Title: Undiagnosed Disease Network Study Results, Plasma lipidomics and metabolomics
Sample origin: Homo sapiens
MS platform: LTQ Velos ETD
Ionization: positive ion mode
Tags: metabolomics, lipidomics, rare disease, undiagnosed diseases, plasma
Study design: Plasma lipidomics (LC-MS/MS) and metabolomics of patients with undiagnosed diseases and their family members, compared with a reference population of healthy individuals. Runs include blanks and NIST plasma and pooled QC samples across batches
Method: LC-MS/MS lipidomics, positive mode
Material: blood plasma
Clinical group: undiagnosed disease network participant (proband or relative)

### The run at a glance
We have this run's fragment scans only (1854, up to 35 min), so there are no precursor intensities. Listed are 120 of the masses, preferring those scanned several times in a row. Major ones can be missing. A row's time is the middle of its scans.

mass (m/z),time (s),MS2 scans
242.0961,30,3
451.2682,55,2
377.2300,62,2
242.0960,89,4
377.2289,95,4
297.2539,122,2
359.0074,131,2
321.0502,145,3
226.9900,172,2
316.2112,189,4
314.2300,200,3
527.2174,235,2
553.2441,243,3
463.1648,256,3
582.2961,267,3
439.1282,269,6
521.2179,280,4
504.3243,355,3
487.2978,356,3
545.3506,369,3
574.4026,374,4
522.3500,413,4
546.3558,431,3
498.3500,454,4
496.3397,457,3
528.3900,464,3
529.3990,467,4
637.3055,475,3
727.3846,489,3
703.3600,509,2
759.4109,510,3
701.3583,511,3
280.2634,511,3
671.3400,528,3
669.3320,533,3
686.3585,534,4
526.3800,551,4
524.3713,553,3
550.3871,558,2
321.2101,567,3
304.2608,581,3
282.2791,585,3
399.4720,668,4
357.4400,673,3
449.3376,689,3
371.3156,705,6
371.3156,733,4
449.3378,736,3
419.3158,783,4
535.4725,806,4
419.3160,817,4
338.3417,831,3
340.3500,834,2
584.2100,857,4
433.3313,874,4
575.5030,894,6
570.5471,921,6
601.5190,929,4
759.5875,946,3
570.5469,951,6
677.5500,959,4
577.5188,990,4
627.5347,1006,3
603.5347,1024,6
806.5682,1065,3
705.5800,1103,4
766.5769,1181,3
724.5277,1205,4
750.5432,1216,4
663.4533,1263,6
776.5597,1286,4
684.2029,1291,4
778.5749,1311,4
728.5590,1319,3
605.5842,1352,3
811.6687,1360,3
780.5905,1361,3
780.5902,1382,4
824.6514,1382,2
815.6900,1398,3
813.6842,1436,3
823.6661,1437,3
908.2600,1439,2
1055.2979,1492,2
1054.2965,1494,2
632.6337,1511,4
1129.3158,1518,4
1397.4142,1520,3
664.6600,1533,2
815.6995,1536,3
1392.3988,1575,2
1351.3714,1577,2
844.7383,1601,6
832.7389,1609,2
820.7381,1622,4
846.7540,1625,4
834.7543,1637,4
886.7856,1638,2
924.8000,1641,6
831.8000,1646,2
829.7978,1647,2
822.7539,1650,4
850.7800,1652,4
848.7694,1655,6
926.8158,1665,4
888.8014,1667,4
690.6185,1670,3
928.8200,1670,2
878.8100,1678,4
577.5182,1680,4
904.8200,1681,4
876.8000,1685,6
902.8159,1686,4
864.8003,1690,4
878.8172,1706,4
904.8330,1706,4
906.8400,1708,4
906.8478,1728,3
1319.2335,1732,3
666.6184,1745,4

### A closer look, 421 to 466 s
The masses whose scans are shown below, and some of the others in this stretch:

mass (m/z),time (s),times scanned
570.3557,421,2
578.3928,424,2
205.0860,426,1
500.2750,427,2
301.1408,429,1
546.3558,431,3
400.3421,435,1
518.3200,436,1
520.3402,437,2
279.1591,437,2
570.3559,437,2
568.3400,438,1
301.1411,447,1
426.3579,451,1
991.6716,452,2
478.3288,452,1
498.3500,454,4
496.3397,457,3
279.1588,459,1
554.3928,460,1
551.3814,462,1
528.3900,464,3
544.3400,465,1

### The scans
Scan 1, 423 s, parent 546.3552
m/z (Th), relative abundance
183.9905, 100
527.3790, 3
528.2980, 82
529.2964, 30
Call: Composition C28H53NO7P+; not identified further. A better scan would help confirm this. Much of the strong signal is not assigned to this ion.

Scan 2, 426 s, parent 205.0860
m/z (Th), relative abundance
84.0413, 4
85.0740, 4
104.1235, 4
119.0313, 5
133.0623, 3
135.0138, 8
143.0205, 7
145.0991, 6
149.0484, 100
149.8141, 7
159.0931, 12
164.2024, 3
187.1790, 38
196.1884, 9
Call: Ion formula probably C12H13O3+. A better scan would help confirm this. Much of the strong signal is not assigned to this ion.

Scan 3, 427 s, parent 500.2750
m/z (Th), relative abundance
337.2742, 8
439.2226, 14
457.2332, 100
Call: A weak lead: LPE 18:2, C23H44NO7P, [M+Na]+.
Fragment ions:
- 457.2332 = C21H39NaO7P+
- 439.2226 = C21H37NaO6P+
- 337.2742 = C21H37O3+

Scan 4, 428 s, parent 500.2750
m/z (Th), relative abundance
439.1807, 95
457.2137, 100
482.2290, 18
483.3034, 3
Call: Composition C23H44NNaO7P+; not identified further. A better scan would help confirm this. Much of the strong signal is not assigned to this ion.

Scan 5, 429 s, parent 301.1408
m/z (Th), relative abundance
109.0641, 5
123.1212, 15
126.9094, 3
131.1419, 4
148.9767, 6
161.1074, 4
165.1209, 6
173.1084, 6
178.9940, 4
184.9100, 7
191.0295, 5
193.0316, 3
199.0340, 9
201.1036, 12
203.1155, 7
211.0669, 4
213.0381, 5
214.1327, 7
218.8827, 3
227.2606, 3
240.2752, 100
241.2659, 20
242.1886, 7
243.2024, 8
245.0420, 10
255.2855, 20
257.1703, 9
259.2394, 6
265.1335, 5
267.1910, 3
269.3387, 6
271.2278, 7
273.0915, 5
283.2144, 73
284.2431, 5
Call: Composition C16H22NaO4+; not identified further. This ion alone may not settle the call. Much of the strong signal is not assigned to this ion.

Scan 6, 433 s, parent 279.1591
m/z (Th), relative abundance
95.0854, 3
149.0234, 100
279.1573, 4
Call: [M+H]+ of C16H22O4; a weak lead is Dibutyl phthalate, CCCCOC(=O)c1ccccc1C(=O)OCCCC or something close to it. Likely class: Benzene and substituted derivatives.
Fragment ions:
- 279.1573 = C16H23O4+ (precursor)
- 149.0234 = C8H5O3+

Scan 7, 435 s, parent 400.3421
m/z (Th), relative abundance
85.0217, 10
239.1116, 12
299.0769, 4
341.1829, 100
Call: Composition C23H46NO4+; not identified further. Much of the strong signal is not assigned to this ion.

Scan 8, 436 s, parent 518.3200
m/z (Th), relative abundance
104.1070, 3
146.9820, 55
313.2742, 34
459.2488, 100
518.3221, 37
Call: A weak lead: LPC 16:0, C24H50NO7P, [M+Na]+.
Fragment ions:
- 518.3221 = C24H50NNaO7P+ (precursor)
- 459.2488 = C21H41NaO7P+
- 313.2742 = C19H37O3+
- 146.9820 = C2H5NaO4P+

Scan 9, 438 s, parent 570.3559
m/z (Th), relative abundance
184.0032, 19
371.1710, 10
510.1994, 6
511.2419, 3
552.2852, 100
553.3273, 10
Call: Composition C30H53NO7P+; not identified further. A better scan would help confirm this. Much of the strong signal is not assigned to this ion.

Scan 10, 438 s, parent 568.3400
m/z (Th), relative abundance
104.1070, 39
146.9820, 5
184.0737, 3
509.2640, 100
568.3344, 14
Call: Likely formula C28H52NO7P ([M+Na]+, ion C28H52NNaO7P+). Likely class: Glycerophospholipids.
Fragment ions:
- 568.3344 = C28H52NNaO7P+ (precursor)
- 509.2640 = C25H43NaO7P+
- 146.9820 = C2H5NaO4P+
- 104.1070 = C5H14NO+

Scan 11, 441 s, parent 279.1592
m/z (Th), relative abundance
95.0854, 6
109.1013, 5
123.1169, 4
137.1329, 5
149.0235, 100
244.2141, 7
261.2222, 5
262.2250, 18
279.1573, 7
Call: Likely formula C16H22O4 ([M+H]+, ion C16H23O4+).
Fragment ions:
- 279.1573 = C16H23O4+ (precursor)
- 149.0235 = C8H5O3+
- 137.1329 = C10H17+
- 123.1169 = C9H15+
- 109.1013 = C8H13+
- 95.0854 = C7H11+

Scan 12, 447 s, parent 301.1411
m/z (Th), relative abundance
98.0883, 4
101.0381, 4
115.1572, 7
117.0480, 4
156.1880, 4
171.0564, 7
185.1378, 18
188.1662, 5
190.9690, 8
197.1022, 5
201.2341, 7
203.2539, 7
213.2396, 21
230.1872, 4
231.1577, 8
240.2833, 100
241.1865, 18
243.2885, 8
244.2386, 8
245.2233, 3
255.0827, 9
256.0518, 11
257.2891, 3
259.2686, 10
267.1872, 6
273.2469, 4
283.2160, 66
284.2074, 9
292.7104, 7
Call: Composition C16H22NaO4+; not identified further. This ion alone may not settle the call. Much of the strong signal is not assigned to this ion.

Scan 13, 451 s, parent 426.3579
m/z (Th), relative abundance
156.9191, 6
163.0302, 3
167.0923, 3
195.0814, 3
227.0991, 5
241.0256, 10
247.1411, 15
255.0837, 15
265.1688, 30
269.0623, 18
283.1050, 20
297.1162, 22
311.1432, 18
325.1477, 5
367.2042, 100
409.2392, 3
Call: Ion formula probably C25H48NO4+. A better scan would help confirm this. Much of the strong signal is not assigned to this ion.

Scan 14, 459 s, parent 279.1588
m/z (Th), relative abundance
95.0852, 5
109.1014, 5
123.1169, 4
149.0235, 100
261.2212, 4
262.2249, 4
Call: [M+H]+ of C16H22O4; a weak lead is Dibutyl phthalate, CCCCOC(=O)c1ccccc1C(=O)OCCCC or something close to it.
Fragment ions:
- 149.0235 = C8H5O3+
- 109.1014 = C8H13+
- 95.0852 = C7H11+

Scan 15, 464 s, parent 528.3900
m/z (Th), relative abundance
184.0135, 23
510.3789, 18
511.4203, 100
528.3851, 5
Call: Ion formula probably C29H54NO7+. A better scan would help confirm this. Much of the strong signal is not assigned to this ion.

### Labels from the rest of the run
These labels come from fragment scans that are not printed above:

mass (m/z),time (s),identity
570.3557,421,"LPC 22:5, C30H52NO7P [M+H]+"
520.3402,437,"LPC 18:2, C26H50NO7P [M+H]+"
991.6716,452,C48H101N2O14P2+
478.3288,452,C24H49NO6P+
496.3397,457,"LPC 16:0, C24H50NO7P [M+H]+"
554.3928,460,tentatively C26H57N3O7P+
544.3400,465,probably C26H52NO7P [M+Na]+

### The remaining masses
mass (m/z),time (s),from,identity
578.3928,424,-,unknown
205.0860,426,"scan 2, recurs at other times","tentatively C12H13O3+ (the spectrum may be mixed) (perhaps background, or a peak's tail)"
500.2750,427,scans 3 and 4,"tentatively LPE 18:2, C23H44NO7P [M+Na]+"
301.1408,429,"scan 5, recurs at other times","probably C16H22NaO4+ (the spectrum may be mixed) (perhaps background, or a peak's tail)"
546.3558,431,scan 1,probably C28H53NO7P+ (the spectrum may be mixed)
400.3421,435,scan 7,probably C23H46NO4+ (the spectrum may be mixed)
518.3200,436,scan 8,"tentatively LPC 16:0, C24H50NO7P [M+Na]+"
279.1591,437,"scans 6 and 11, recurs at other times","tentatively Dibutyl phthalate or an isomer, C16H22O4 [M+H]+, usually a lab contaminant (perhaps background, or a peak's tail)"
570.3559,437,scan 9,probably C30H53NO7P+ (the spectrum may be mixed)
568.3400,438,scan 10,probably C28H52NO7P [M+Na]+
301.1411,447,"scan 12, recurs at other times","probably C16H22NaO4+ (the spectrum may be mixed) (perhaps background, or a peak's tail)"
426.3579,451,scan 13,tentatively C25H48NO4+ (the spectrum may be mixed)
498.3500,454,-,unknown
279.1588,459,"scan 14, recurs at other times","tentatively Dibutyl phthalate or an isomer, C16H22O4 [M+H]+, usually a lab contaminant (perhaps background, or a peak's tail)"
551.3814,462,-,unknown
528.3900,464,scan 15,tentatively C29H54NO7+ (the spectrum may be mixed)